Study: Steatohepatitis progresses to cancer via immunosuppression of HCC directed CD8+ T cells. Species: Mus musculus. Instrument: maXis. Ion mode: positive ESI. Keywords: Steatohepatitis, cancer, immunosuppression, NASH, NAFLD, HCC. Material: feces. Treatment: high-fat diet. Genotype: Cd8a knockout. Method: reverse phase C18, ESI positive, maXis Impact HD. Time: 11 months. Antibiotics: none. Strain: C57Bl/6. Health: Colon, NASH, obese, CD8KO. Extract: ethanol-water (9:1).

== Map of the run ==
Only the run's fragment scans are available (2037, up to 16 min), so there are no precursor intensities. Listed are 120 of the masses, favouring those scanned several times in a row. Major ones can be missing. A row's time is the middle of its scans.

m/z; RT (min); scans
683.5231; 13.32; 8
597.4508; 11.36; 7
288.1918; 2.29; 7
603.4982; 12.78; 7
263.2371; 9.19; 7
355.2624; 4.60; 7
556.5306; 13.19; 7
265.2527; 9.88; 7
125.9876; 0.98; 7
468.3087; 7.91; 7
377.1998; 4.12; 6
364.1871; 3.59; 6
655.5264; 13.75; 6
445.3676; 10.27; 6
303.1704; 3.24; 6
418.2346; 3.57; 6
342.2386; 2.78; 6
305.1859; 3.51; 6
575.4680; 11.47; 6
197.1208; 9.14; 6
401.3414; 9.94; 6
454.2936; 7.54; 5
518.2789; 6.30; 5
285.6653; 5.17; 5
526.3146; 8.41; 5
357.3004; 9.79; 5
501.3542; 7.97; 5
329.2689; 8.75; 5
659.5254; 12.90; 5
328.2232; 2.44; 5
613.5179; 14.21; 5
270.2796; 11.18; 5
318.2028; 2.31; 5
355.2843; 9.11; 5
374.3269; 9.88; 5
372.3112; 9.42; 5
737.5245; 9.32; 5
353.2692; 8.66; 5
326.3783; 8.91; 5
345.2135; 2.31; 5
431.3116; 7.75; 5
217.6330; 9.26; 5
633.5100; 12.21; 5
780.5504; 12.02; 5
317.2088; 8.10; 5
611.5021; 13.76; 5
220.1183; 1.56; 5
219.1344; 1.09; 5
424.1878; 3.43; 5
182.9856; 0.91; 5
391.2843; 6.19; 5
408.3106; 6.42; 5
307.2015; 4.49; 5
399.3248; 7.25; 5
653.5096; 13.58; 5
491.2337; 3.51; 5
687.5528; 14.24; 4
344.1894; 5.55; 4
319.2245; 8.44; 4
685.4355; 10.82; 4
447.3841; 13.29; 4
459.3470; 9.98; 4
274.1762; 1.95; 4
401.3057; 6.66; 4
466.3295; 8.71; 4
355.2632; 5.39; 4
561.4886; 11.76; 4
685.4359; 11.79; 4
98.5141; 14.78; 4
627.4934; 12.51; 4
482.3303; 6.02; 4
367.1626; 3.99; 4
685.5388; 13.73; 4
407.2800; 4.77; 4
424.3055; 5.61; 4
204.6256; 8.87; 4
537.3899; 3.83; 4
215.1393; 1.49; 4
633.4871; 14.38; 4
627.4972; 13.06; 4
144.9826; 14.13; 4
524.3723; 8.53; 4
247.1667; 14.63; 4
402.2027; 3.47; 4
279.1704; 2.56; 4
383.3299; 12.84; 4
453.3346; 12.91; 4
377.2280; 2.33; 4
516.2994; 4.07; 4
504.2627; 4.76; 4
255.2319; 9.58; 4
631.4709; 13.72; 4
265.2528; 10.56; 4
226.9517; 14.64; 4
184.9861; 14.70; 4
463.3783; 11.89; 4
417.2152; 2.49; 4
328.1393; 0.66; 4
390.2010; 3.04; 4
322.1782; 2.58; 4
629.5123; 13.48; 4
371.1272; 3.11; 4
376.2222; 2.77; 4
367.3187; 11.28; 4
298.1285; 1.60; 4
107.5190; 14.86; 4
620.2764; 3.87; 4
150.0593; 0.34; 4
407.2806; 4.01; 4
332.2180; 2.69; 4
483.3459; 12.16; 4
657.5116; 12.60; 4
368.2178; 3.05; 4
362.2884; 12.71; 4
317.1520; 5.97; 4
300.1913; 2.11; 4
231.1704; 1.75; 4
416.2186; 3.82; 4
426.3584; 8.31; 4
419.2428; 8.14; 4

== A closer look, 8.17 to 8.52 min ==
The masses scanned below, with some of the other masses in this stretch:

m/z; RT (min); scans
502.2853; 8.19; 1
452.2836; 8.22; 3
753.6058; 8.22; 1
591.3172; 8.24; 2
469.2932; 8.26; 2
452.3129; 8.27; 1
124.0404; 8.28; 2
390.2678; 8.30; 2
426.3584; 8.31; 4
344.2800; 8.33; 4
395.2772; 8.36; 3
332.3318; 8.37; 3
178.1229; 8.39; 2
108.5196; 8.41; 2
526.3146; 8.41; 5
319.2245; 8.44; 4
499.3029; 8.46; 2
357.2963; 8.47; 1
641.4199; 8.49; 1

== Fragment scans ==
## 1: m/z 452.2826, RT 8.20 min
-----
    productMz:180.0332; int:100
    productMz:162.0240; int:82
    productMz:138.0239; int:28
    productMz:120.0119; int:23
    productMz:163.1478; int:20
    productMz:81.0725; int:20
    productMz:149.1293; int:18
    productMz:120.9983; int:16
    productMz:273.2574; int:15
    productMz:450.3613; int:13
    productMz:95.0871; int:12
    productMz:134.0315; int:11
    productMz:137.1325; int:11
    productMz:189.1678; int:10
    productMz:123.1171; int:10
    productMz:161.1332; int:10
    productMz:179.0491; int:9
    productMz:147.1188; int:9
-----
Tentative composition C25H42NO4S+. A better scan would help confirm this.

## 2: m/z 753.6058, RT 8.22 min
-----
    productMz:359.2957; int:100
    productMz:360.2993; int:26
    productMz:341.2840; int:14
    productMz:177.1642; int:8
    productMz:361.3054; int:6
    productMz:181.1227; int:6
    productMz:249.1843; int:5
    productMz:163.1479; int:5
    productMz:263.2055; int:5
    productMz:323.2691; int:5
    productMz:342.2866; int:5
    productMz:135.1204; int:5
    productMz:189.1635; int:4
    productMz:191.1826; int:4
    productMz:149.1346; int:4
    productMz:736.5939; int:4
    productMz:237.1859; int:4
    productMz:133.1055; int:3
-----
The ion is C48H81O6+. A better scan would help confirm this.
Fragment ions: m/z 359.2957 C24H39O2+; m/z 341.2840 C24H37O+; m/z 181.1227 C11H17O2+; m/z 177.1642 C13H21+; m/z 163.1479 C12H19+

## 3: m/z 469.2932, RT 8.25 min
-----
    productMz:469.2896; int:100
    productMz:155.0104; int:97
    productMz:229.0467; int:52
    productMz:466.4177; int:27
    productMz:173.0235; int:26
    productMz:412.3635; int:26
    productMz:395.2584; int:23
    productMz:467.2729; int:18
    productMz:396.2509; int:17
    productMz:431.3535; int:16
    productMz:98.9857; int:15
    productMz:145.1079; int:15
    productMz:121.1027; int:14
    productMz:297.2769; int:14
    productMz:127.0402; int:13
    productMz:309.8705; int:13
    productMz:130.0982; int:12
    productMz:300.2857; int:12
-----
Low-mass fragments fit 127.0402 C6H7O3+, 121.1027 C9H13+. Formula: undetermined. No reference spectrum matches.

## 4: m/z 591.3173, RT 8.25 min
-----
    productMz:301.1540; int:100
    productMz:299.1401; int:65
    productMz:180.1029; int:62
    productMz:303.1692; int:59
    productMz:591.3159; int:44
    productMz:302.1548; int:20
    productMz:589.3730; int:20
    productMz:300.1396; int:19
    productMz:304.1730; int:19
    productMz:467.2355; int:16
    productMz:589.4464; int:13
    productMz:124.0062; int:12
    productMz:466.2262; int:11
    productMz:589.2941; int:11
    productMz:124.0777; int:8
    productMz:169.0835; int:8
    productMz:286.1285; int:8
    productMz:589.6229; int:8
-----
Tentative composition C33H43N4O6+. Likely class: Tetrapyrroles and derivatives.
Fragment ions: m/z 591.3159 C33H43N4O6+ (precursor); m/z 467.2355 C30H31N2O3+; m/z 466.2262 C27H32NO6+ (loss of C6H11N3); m/z 301.1540 C14H23NO6+•; m/z 300.1396 C21H18NO+; m/z 299.1401 C17H19N2O3+; m/z 180.1029 C10H14NO2+; m/z 169.0835 C4H13N2O5+

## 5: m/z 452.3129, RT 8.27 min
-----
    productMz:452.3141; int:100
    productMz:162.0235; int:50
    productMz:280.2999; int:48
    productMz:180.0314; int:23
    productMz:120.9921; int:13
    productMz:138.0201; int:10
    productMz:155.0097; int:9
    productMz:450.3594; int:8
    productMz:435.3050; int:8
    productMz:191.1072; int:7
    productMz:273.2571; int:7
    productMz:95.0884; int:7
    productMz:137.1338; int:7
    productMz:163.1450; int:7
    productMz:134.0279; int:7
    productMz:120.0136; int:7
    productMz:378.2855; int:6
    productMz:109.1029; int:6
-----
Tentative composition C22H47NO6P+. A better scan would help confirm this.
Fragment ions: m/z 452.3141 C22H47NO6P+ (precursor); m/z 280.2999 C19H38N+ (loss of C3H9O6P); m/z 191.1072 C12H15O2+; m/z 138.0201 C6H4NO3+; m/z 137.1338 C10H17+

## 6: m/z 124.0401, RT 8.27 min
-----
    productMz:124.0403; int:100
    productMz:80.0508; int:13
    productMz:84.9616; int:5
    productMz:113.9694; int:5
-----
Likely formula C6H5NO2 ([M+H]+, ion C6H6NO2+). Likely class: Pyridines and derivatives.
Fragment ions: m/z 124.0403 C6H6NO2+ (precursor); m/z 80.0508 C5H6N+ (loss of CO2)
Ranked candidates for C6H5NO2 [M+H]+: nicotinic acid, O=C(O)c1cccnc1, p=0.34; Isonicotinic acid, O=C(O)c1ccncc1, p=0.12; not listed, p=0.54

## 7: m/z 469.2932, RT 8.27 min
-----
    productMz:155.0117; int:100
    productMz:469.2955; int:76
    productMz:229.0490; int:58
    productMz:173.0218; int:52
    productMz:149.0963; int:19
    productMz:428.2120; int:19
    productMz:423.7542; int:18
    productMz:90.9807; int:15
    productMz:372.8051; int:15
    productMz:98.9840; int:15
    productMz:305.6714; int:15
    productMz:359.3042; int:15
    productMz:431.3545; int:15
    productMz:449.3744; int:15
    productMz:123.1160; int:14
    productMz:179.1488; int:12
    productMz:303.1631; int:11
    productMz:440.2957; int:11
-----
A weak lead: LPG O-16:1, C22H45O8P, [M+H]+.
Fragment ions: m/z 469.2955 C22H46O8P+ (precursor); m/z 229.0490 C6H14O7P+; m/z 173.0218 C3H10O6P+; m/z 155.0117 C3H8O5P+; m/z 149.0963 C10H13O+; m/z 98.9840 H4O4P+

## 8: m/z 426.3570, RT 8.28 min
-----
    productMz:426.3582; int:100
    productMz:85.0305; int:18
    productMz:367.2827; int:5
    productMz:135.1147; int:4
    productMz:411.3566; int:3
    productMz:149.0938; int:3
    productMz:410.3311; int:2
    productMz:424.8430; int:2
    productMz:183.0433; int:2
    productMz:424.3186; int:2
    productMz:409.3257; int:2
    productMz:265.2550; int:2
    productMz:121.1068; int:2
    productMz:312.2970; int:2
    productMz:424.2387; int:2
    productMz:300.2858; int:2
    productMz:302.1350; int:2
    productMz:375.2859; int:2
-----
Tentative composition C25H48NO4+.

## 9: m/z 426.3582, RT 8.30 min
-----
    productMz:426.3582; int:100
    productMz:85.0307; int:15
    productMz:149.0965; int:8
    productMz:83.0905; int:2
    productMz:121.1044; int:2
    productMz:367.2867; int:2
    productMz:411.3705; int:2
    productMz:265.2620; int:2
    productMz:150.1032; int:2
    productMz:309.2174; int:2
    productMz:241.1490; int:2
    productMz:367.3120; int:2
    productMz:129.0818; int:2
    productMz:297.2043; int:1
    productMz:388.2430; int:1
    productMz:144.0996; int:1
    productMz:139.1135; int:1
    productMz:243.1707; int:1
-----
Tentative composition C25H48NO4+.

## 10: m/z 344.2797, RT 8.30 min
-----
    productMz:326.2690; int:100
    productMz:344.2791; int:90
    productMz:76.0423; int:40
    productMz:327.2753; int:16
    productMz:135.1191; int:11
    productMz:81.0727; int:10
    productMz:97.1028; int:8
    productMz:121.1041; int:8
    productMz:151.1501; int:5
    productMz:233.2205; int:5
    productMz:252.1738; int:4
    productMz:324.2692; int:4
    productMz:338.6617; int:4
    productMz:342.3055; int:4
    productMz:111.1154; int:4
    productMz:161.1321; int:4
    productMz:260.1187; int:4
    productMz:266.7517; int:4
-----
The ion is C19H38NO4+.
Fragment ions: m/z 344.2791 C19H38NO4+ (precursor); m/z 326.2690 C19H36NO3+ (loss of H2O)

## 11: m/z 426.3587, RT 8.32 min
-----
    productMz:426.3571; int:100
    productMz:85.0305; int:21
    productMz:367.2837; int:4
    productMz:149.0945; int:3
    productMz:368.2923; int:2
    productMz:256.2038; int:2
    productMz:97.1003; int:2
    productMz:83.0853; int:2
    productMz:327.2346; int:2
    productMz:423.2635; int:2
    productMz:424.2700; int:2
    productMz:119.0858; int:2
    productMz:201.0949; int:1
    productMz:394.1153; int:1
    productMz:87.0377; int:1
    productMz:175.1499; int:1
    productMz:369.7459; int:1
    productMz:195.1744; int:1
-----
The ion is C25H48NO4+.

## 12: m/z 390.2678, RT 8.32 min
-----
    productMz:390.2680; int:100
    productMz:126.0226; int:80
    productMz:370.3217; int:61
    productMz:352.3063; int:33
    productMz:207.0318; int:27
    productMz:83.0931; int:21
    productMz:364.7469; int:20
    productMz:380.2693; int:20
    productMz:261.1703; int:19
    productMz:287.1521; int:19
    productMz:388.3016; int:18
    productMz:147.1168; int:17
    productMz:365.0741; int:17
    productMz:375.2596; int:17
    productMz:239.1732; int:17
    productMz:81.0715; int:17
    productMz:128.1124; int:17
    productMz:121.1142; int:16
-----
Tentative composition C20H40NO4S+. Some main peaks are unassigned, so the spectrum may be mixed.

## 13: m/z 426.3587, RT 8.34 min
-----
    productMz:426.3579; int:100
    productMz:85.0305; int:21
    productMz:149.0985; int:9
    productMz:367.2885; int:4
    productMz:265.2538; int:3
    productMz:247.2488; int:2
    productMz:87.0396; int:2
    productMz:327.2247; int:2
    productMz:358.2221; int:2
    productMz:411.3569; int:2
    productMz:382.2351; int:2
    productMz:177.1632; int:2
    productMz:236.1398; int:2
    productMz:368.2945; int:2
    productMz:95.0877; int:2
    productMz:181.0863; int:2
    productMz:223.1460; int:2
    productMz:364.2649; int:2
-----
The ion is C25H48NO4+.

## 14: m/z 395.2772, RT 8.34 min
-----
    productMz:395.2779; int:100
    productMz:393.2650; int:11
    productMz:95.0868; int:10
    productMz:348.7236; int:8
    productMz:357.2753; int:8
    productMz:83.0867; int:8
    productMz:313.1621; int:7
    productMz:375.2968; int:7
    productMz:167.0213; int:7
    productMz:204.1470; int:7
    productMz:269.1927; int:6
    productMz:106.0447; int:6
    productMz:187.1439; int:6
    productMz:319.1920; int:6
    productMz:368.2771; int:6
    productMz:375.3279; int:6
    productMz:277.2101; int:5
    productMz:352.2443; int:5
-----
Low-mass fragments fit 95.0868 C7H11+, 83.0867 C6H11+. Formula: undetermined. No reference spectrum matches.

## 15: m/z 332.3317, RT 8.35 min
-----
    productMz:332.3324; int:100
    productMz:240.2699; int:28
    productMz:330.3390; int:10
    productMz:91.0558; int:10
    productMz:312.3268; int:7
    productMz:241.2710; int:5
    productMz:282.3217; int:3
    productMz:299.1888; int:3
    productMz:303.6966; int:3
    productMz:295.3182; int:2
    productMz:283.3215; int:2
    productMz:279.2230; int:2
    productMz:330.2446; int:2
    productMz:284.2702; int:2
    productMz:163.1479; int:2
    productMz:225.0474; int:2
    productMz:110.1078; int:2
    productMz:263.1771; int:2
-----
Tentatively Benzyl-dimethyl-tetradecylammonium, CCCCCCCCCCCCCC[N+](C)(C)Cc1ccccc1 or a related isomer (C23H42N, [M]+).

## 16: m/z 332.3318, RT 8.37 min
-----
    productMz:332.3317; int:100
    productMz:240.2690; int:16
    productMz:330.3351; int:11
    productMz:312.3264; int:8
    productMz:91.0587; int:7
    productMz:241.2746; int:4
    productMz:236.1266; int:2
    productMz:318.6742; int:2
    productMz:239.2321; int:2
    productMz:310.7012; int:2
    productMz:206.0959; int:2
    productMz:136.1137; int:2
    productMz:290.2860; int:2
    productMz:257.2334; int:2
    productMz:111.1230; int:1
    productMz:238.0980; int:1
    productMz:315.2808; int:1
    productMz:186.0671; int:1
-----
Tentatively Benzyl-dimethyl-tetradecylammonium, CCCCCCCCCCCCCC[N+](C)(C)Cc1ccccc1 or a related isomer (C23H42N, [M]+).

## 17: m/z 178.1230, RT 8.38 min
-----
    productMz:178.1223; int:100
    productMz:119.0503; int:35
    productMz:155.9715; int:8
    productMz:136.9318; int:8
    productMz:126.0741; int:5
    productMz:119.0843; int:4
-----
Tentative composition C11H16NO+.
Fragment ions: m/z 178.1223 C11H16NO+ (precursor); m/z 119.0503 C8H7O+ (loss of C3H9N)

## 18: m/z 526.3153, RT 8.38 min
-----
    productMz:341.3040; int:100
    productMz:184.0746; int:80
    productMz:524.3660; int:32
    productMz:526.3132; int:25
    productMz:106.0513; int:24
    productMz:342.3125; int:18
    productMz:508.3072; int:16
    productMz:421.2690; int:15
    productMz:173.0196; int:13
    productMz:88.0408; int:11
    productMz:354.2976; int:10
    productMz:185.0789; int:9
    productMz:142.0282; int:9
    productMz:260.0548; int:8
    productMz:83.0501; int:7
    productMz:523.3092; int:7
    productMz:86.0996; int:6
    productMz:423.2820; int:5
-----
The ion is C24H49NO9P+. A better scan would help confirm this.

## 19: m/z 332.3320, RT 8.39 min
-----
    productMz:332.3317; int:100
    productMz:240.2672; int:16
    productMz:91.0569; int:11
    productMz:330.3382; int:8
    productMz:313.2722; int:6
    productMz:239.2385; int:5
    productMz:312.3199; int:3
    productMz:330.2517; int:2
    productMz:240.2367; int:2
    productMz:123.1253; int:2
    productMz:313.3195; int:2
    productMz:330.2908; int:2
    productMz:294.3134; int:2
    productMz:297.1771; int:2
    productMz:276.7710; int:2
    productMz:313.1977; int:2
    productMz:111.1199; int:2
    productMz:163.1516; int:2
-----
Tentative composition C23H42N+.

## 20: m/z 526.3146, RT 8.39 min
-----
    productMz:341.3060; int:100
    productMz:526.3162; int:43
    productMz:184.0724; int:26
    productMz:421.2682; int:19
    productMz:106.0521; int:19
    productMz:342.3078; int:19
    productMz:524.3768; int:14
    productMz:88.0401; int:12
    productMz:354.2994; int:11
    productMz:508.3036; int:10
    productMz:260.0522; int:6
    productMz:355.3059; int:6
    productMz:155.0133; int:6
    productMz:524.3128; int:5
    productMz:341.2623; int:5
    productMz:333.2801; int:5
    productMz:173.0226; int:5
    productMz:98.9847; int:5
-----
Likely the lipid LPS 18:0 (C24H48NO9P, [M+H]+).
Fragment ions: m/z 526.3162 C24H49NO9P+ (precursor); m/z 508.3036 C24H47NO8P+ (loss of H2O); m/z 341.3060 C21H41O3+ (loss of C3H8NO6P); m/z 333.2801 C22H37O2+; m/z 173.0226 C3H10O6P+; m/z 98.9847 H4O4P+; m/z 88.0401 C3H6NO2+

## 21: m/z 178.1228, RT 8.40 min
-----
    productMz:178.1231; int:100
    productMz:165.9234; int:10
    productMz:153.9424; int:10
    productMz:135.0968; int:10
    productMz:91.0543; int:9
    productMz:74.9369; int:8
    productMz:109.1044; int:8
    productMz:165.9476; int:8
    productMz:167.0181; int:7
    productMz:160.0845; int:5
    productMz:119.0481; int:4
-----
Tentative composition C11H16NO+.

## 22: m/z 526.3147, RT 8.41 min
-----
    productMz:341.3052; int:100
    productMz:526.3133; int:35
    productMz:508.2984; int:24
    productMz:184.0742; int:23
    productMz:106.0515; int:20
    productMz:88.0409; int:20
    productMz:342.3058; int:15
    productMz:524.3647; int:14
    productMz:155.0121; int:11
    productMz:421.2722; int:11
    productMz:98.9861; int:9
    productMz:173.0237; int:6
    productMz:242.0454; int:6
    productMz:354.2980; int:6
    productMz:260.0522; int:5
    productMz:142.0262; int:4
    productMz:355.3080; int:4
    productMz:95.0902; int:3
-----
Likely the lipid LPS 18:0 (C24H48NO9P, [M+H]+).
Fragment ions: m/z 526.3133 C24H49NO9P+ (precursor); m/z 421.2722 C21H42O6P+ (loss of C3H7NO3); m/z 341.3052 C21H41O3+ (loss of C3H8NO6P); m/z 184.0742 C5H15NO4P+; m/z 155.0121 C3H8O5P+; m/z 142.0262 C2H9NO4P+

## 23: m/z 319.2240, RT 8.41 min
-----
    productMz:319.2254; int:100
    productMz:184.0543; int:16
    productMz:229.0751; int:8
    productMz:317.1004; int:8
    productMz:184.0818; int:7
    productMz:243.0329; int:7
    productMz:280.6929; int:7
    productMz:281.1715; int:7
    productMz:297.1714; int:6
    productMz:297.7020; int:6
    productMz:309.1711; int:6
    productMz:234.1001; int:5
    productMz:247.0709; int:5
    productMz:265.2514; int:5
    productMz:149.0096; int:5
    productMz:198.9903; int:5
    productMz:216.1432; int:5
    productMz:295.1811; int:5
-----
The ion is C18H32NaO3+. This ion alone may not settle the call.

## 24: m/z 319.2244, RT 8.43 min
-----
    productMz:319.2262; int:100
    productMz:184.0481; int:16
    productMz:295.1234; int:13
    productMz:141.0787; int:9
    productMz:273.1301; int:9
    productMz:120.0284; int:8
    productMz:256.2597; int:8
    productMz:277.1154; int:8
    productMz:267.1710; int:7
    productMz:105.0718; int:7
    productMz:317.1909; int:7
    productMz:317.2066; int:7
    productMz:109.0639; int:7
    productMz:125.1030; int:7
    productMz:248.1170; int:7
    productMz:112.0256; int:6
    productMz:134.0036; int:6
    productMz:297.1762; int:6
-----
The ion is C18H32NaO3+. This ion alone may not settle the call.

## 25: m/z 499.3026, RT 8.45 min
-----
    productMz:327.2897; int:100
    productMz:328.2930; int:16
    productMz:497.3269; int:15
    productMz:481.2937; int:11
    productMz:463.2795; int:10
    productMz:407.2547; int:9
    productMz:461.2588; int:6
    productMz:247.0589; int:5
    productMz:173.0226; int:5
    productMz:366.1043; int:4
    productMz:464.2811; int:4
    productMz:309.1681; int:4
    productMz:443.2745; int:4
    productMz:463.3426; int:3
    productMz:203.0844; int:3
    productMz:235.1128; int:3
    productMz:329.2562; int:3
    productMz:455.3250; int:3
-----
Likely the lipid LPG 17:0 (C23H47O9P, [M+H]+).
Fragment ions: m/z 481.2937 C23H46O8P+ (loss of H2O); m/z 327.2897 C20H39O3+ (loss of C3H9O6P); m/z 247.0589 C6H16O8P+; m/z 173.0226 C3H10O6P+

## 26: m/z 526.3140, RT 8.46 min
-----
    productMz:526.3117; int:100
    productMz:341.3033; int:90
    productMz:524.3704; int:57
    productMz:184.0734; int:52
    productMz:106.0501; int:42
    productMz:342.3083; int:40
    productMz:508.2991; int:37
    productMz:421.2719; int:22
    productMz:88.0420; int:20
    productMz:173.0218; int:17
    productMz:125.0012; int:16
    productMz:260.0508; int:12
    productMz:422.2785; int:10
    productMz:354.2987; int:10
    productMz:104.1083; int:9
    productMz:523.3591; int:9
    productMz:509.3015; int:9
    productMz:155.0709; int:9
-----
Low-mass fragments fit 106.0501 C3H8NO3+, 104.1083 C5H14NO+. Formula: undetermined. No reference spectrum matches.

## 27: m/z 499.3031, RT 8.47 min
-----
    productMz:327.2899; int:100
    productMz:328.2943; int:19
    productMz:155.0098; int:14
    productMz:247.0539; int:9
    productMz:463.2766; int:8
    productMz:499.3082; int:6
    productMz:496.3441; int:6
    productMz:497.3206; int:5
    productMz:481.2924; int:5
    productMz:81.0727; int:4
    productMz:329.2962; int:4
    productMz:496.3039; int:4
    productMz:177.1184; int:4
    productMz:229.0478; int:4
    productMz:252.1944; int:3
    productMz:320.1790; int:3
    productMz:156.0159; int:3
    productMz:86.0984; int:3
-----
Likely the lipid LPG 17:0 (C23H47O9P, [M+H]+).
Fragment ions: m/z 499.3082 C23H48O9P+ (precursor); m/z 481.2924 C23H46O8P+ (loss of H2O); m/z 327.2899 C20H39O3+ (loss of C3H9O6P)

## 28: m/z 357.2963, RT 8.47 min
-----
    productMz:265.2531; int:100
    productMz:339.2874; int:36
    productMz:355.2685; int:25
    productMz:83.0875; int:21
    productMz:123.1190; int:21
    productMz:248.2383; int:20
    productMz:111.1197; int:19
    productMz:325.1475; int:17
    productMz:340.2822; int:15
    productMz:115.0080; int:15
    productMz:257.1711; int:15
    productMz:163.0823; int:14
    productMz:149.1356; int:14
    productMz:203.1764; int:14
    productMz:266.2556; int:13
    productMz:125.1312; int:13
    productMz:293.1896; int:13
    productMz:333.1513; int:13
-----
Mass differences fit H2O to 339.2874. Formula: undetermined. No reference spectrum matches.

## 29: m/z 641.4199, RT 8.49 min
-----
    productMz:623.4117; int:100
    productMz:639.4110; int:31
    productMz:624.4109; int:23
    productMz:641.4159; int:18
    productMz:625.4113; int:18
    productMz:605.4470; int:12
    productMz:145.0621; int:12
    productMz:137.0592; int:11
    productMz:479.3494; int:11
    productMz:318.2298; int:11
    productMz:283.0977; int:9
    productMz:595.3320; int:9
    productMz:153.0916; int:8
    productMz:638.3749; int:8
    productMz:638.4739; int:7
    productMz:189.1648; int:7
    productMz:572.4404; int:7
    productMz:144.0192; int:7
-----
Mass differences fit H2O to 623.4117, HCl to 605.4470. Formula: undetermined. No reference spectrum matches.

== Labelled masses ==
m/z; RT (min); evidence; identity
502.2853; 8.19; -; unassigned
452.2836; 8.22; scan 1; tentatively C25H42NO4S+
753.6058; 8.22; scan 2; probably C48H81O6+
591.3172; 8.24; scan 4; tentatively C33H43N4O6+
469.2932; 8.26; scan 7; tentatively LPG O-16:1, C22H45O8P [M+H]+
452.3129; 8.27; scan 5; tentatively C22H47NO6P+
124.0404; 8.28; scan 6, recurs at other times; probably C6H5NO2 [M+H]+ (perhaps background, or a peak's tail)
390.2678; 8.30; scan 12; tentatively C20H40NO4S+ (the spectrum may be mixed)
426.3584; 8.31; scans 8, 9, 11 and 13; tentatively C25H48NO4+
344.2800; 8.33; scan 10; C19H38NO4+
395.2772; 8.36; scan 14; unassigned
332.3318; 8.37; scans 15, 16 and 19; tentatively Benzyl-dimethyl-tetradecylammonium or an isomer, C23H42N [M]+, usually a lab contaminant
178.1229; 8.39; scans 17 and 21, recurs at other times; tentatively C11H16NO+ (perhaps background, or a peak's tail)
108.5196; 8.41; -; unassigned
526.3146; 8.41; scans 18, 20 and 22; likely LPS 18:0, C24H48NO9P [M+H]+
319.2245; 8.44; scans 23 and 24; probably C18H32NaO3+
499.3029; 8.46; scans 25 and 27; likely LPG 17:0, C23H47O9P [M+H]+
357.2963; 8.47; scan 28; unassigned
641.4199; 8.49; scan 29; unassigned